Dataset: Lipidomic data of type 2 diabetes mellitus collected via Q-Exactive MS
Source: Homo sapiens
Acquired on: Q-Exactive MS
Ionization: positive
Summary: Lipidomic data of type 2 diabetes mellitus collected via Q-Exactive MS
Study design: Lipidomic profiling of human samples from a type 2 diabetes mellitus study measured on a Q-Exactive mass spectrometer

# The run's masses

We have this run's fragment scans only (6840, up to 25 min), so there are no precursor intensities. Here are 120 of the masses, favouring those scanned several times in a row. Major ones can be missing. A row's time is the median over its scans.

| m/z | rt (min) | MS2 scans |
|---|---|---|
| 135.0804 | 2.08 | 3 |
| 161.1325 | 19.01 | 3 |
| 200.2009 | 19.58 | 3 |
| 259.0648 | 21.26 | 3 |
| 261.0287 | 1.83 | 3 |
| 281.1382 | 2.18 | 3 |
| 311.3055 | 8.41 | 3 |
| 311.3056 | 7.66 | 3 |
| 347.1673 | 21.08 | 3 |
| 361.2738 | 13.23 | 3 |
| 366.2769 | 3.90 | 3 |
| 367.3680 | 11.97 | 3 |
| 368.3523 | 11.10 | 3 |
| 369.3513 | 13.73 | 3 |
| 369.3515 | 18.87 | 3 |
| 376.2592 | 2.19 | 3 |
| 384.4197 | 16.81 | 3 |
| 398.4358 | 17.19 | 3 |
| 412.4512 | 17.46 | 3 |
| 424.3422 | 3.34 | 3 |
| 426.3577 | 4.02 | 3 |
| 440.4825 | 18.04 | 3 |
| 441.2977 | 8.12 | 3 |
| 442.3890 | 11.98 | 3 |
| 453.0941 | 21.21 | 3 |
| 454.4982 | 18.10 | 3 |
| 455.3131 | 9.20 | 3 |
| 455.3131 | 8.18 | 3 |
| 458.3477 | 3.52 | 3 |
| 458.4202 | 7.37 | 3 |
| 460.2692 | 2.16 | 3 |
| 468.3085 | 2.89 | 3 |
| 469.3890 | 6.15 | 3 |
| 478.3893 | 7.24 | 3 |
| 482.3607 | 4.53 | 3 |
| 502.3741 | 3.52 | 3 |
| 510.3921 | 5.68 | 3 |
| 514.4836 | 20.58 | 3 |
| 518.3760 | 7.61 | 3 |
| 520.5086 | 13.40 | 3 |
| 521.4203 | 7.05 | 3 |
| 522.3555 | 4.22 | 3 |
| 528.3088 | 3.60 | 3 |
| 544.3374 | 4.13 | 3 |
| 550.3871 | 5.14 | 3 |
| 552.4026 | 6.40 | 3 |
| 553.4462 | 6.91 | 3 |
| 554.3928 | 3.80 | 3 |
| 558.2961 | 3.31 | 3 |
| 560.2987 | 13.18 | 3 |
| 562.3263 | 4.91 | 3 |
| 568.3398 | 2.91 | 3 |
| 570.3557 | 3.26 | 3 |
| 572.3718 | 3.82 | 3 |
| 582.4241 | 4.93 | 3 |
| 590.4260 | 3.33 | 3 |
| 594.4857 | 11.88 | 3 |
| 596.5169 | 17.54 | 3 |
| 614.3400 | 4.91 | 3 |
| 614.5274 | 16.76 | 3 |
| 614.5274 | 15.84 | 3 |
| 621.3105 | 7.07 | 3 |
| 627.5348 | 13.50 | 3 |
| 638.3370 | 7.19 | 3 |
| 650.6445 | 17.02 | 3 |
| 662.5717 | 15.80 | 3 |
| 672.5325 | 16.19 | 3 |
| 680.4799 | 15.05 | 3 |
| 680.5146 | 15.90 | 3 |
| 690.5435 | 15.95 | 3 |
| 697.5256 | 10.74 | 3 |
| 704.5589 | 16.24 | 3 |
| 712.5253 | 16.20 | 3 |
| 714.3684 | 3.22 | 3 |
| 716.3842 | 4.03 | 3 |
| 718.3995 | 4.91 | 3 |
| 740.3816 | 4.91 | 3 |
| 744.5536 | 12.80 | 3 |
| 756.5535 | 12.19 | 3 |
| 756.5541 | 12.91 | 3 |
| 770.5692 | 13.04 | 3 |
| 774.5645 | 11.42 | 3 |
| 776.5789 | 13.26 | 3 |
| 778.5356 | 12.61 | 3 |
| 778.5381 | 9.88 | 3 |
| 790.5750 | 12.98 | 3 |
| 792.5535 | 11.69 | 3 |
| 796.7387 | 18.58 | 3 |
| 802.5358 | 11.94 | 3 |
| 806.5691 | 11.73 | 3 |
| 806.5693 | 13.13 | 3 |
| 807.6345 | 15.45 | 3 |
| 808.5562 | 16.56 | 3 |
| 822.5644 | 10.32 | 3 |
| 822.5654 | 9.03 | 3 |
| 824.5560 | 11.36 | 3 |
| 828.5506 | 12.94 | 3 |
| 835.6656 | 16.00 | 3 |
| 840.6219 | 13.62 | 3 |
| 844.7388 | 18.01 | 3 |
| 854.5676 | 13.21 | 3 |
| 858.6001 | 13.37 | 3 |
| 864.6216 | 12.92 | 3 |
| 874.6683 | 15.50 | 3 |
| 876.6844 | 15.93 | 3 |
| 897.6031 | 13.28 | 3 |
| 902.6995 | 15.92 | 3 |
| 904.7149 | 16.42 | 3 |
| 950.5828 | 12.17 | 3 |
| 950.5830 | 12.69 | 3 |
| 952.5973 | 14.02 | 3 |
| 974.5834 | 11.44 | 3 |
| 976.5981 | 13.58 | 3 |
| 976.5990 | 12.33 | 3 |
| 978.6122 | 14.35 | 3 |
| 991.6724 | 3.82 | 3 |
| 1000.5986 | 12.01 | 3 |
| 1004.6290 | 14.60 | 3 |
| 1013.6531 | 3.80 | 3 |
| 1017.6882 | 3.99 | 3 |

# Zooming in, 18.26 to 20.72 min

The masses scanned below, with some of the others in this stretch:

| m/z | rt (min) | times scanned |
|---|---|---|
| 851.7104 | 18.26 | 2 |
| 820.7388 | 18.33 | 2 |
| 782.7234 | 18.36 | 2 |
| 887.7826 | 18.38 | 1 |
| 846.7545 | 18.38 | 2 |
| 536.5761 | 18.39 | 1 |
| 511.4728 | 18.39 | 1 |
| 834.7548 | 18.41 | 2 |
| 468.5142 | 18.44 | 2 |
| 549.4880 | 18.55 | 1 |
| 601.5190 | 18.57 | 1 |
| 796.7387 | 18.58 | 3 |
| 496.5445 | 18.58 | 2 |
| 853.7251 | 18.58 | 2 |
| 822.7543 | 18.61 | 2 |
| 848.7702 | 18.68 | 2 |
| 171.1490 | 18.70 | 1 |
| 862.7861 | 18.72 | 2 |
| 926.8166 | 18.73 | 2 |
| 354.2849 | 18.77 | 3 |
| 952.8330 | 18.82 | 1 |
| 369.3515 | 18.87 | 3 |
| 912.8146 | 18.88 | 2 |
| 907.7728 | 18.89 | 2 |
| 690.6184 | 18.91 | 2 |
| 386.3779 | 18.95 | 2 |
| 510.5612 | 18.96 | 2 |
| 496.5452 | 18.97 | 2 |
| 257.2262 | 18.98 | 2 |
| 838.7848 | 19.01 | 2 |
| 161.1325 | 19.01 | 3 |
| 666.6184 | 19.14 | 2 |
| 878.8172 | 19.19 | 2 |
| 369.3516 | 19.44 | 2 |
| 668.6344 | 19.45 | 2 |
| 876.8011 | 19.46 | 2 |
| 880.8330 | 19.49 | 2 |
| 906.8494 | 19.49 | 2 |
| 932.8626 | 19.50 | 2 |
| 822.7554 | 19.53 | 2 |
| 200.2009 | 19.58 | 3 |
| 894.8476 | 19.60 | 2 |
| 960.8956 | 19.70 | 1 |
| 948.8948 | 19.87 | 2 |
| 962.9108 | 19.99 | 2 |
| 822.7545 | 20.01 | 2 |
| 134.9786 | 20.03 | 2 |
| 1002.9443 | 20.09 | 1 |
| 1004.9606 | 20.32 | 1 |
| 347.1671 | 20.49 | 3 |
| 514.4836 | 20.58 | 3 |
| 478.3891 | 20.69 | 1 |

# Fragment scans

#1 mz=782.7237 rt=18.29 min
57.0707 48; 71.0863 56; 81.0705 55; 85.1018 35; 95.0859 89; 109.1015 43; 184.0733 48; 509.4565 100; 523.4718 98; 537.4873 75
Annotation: triacylglycerol; TG 45:0; C48H92O6; [M+NH4]+.
Annotated peaks:
57.0707: C4H9+
71.0863: C5H11+
81.0705: C6H9+
85.1018: C6H13+
95.0859: C7H11+
109.1015: C8H13+
509.4565: C32H61O4+

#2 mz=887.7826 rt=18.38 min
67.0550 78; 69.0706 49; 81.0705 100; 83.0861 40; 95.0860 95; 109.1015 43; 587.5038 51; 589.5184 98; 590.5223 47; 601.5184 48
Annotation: Ion formula C55H103N2O6+; adduct and structure open. Another ion of the same compound would help confirm this. (p = 0.91).
Annotated peaks:
67.0550: C5H7+
69.0706: C5H9+
81.0705: C6H9+
83.0861: C6H11+
95.0860: C7H11+
109.1015: C8H13+
587.5038: C38H67O4+
589.5184: C33H69N2O6+
601.5184: C34H69N2O6+

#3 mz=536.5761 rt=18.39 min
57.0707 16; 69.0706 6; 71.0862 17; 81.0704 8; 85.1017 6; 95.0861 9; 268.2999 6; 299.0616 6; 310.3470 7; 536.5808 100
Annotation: Ion formula C36H74NO+; adduct and structure open. (p = 0.92).
Annotated peaks:
57.0707: C4H9+
69.0706: C5H9+
71.0862: C5H11+
81.0704: C6H9+
85.1017: C6H13+
95.0861: C7H11+
268.2999: C18H38N+
310.3470: C21H44N+
536.5808: C36H74NO+ (precursor)

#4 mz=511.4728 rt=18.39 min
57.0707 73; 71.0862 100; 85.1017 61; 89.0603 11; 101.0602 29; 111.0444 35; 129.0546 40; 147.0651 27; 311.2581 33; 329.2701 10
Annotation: Ion formula C32H63O4+; adduct and structure open. (p = 0.99). Class: Fatty Acyls.
Annotated peaks:
57.0707: C4H9+
71.0862: C5H11+
85.1017: C6H13+
101.0602: C5H9O2+
111.0444: C6H7O2+
129.0546: C6H9O3+
147.0651: C6H11O4+
329.2701: C19H37O4+

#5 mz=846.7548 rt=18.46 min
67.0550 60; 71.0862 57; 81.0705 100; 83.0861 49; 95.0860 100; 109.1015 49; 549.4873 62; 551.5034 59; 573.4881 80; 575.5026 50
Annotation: Lipid: TG 50:3 (C53H96O6, [M+NH4]+).
Annotated peaks:
67.0550: C5H7+
71.0862: C5H11+
81.0705: C6H9+
83.0861: C6H11+
95.0860: C7H11+
109.1015: C8H13+
573.4881: C37H65O4+

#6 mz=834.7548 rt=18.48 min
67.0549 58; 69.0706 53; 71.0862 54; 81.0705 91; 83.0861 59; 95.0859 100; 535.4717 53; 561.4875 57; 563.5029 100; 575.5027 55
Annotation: Level 3: TG 49:2 | C52H96O6 | [M+NH4]+.
Annotated peaks:
67.0549: C5H7+
69.0706: C5H9+
71.0862: C5H11+
81.0705: C6H9+
83.0861: C6H11+
95.0859: C7H11+

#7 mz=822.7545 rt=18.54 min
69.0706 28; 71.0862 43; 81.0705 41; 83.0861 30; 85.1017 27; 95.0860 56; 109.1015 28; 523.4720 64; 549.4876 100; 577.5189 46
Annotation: Lipid: TG 48:1 (C51H96O6, [M+NH4]+). Only the total of carbons and double bonds is known.
Annotated peaks:
69.0706: C5H9+
71.0862: C5H11+
81.0705: C6H9+
83.0861: C6H11+
85.1017: C6H13+
95.0860: C7H11+
109.1015: C8H13+

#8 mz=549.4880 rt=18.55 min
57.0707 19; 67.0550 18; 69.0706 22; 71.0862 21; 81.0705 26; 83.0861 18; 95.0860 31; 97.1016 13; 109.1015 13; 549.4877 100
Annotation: Ion formula C35H65O4+; adduct and structure open. (p = 1.00). Class: Glycerolipids.
Annotated peaks:
57.0707: C4H9+
67.0550: C5H7+
69.0706: C5H9+
71.0862: C5H11+
81.0705: C6H9+
83.0861: C6H11+
95.0860: C7H11+
97.1016: C7H13+
109.1015: C8H13+
549.4877: C35H65O4+ (precursor)

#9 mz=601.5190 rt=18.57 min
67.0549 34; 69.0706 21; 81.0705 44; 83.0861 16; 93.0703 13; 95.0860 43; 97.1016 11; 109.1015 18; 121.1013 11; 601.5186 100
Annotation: Ion formula C39H69O4+; adduct and structure open. (p = 0.99). Class: Glycerolipids.
Annotated peaks:
67.0549: C5H7+
69.0706: C5H9+
81.0705: C6H9+
83.0861: C6H11+
93.0703: C7H9+
95.0860: C7H11+
97.1016: C7H13+
109.1015: C8H13+
121.1013: C9H13+
601.5186: C39H69O4+ (precursor)

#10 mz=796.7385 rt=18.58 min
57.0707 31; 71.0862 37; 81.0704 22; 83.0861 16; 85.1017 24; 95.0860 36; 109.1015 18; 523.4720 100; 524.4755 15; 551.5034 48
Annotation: Level 3: TG 46:0 | C49H94O6 | [M+NH4]+.
Annotated peaks:
57.0707: C4H9+
71.0862: C5H11+
81.0704: C6H9+
83.0861: C6H11+
85.1017: C6H13+
95.0860: C7H11+
109.1015: C8H13+

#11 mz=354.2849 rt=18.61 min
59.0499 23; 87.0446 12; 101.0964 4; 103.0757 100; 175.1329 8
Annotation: C17H40NO6+; most likely C17H36O6 as [M+NH4]+. No structure assigned. (p = 0.95). Class: Organooxygen compounds.
Chance of each structure for C17H36O6 [M+NH4]+:
CCCCOCCOCCOCOCCOCCOCCCC, p=0.42
something else, p=0.58
Annotated peaks:
59.0499: C3H7O+
87.0446: C4H7O2+
101.0964: C6H13O+
103.0757: C5H11O2+
175.1329: C9H19O3+

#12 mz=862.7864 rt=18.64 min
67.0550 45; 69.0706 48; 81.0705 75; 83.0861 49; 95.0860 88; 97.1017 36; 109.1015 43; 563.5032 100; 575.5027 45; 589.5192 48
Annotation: triacylglycerol; TG 51:2; C54H100O6; [M+NH4]+. Sum composition; the individual chains are not resolved.
Annotated peaks:
67.0550: C5H7+
69.0706: C5H9+
81.0705: C6H9+
83.0861: C6H11+
95.0860: C7H11+
97.1017: C7H13+
109.1015: C8H13+
589.5192: C38H69O4+

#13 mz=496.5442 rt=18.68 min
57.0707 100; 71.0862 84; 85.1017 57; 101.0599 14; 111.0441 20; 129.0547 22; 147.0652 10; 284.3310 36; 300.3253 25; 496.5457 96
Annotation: Ion formula C33H70NO+; adduct and structure open. (p = 0.91).
Annotated peaks:
57.0707: C4H9+
71.0862: C5H11+
85.1017: C6H13+
496.5457: C33H70NO+ (precursor)

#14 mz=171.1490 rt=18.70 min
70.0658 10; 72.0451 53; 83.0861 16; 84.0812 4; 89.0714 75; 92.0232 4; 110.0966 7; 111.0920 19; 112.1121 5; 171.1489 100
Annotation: C9H19N2O+; most likely C9H18N2O as [M+H]+. No structure assigned. (p = 0.92).
Chance of each structure for C9H18N2O [M+H]+:
3-Cyclohexyl-1,1-dimethylurea, CN(C)C(=O)NC1CCCCC1, p=0.28
something else, p=0.72
Annotated peaks:
70.0658: C4H8N+
72.0451: C3H6NO+ loss of C6H13N
83.0861: C6H11+ loss of C3H8N2O
84.0812: C5H10N+ loss of C4H9NO
89.0714: C3H9N2O+ loss of C6H10
110.0966: C7H12N+ loss of C2H7NO
111.0920: C6H11N2+ loss of C3H8O
112.1121: C7H14N+ loss of C2H5NO
171.1489: C9H19N2O+ (precursor)

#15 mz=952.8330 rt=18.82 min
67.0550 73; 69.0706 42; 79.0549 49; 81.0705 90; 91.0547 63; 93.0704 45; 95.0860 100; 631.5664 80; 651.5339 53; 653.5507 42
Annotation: Ion formula probably C61H110NO6+.
Annotated peaks:
67.0550: C5H7+
69.0706: C5H9+
79.0549: C6H7+
81.0705: C6H9+
91.0547: C7H7+
93.0704: C7H9+
95.0860: C7H11+
631.5664: C41H75O4+
653.5507: C43H73O4+

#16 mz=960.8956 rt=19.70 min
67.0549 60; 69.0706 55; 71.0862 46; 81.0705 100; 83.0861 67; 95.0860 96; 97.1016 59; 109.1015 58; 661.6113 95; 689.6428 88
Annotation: Ion formula C61H118NO6+; adduct and structure open. (p = 1.00). Class: Glycerolipids.
Annotated peaks:
67.0549: C5H7+
69.0706: C5H9+
71.0862: C5H11+
81.0705: C6H9+
83.0861: C6H11+
95.0860: C7H11+
97.1016: C7H13+
109.1015: C8H13+

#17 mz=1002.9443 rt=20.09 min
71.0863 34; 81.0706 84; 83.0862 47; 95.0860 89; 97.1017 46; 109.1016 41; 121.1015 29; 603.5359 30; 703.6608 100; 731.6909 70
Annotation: Ion formula C64H124NO6+; adduct and structure open. (p = 0.91).
Annotated peaks:
71.0863: C5H11+
81.0706: C6H9+
83.0862: C6H11+
95.0860: C7H11+
97.1017: C7H13+
109.1016: C8H13+
121.1015: C9H13+
603.5359: C39H71O4+
703.6608: C46H87O4+

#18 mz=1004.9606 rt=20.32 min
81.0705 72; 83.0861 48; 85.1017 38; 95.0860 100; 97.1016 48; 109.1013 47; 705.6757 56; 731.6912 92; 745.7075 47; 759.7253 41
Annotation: Ion formula C64H126NO6+; adduct and structure open. (p = 0.90). Class: Glycerolipids.
Annotated peaks:
81.0705: C6H9+
83.0861: C6H11+
85.1017: C6H13+
95.0860: C7H11+
97.1016: C7H13+
109.1013: C8H13+
705.6757: C46H89O4+
745.7075: C49H93O4+
759.7253: C50H95O4+

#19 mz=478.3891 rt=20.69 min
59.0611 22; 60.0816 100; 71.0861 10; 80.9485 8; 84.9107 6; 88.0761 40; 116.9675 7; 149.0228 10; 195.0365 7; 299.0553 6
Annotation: Ion formula C29H52NO4+; adduct and structure open. Another ion of the same compound would help confirm this. (p = 0.94).
Annotated peaks:
71.0861: C5H11+

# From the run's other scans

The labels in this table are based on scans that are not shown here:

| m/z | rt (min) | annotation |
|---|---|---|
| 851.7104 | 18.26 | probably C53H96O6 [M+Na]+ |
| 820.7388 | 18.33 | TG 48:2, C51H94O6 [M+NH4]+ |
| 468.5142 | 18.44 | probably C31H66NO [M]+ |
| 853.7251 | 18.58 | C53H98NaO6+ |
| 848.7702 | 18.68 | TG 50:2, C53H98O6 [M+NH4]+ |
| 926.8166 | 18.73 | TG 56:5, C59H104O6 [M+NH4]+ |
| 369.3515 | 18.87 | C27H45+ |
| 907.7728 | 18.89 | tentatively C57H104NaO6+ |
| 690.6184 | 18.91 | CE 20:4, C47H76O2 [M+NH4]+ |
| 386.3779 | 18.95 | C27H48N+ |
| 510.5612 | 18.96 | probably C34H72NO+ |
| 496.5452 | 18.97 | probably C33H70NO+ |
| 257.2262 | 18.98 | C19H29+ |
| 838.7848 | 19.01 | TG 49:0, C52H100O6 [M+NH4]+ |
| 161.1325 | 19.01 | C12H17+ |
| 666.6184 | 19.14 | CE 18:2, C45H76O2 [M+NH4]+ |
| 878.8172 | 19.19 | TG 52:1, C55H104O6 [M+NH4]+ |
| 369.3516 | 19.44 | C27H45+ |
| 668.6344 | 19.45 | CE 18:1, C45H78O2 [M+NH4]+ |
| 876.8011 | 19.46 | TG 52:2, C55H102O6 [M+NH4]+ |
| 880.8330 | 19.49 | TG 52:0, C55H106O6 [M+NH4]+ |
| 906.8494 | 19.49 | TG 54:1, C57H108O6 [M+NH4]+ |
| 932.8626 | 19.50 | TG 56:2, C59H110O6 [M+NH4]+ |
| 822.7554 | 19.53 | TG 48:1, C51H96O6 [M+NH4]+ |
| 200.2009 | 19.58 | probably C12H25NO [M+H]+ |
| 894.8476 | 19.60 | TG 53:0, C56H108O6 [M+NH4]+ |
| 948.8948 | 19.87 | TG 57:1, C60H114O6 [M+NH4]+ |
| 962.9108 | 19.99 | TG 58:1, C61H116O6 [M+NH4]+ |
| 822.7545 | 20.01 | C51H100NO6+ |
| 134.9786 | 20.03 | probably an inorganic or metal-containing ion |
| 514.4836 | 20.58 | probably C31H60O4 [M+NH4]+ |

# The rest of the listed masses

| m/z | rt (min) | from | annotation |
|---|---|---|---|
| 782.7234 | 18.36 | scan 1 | TG 45:0, C48H92O6 [M+NH4]+ |
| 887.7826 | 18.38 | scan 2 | probably C55H103N2O6+ |
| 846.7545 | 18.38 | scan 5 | TG 50:3, C53H96O6 [M+NH4]+ |
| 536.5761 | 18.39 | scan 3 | C36H74NO+ |
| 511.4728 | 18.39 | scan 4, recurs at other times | C32H63O4+ (perhaps background, or a peak's tail) |
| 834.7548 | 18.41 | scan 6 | TG 49:2, C52H96O6 [M+NH4]+ |
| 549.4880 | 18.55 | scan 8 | C35H65O4+ |
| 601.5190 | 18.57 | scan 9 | C39H69O4+ |
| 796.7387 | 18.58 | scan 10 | TG 46:0, C49H94O6 [M+NH4]+ |
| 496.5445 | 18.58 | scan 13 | C33H70NO+ |
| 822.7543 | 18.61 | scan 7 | TG 48:1, C51H96O6 [M+NH4]+ |
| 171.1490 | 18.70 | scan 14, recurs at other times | probably C9H18N2O [M+H]+ (perhaps background, or a peak's tail) |
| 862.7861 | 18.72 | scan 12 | TG 51:2, C54H100O6 [M+NH4]+ |
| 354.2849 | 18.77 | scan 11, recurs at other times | probably C17H36O6 [M+NH4]+ (perhaps background, or a peak's tail) |
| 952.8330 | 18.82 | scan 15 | tentatively C61H110NO6+ |
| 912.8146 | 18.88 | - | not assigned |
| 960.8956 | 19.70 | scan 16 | C61H118NO6+ |
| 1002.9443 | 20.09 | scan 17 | C64H124NO6+ |
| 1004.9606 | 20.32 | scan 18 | C64H126NO6+ |
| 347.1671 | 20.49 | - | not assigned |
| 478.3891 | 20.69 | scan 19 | probably C29H52NO4+ |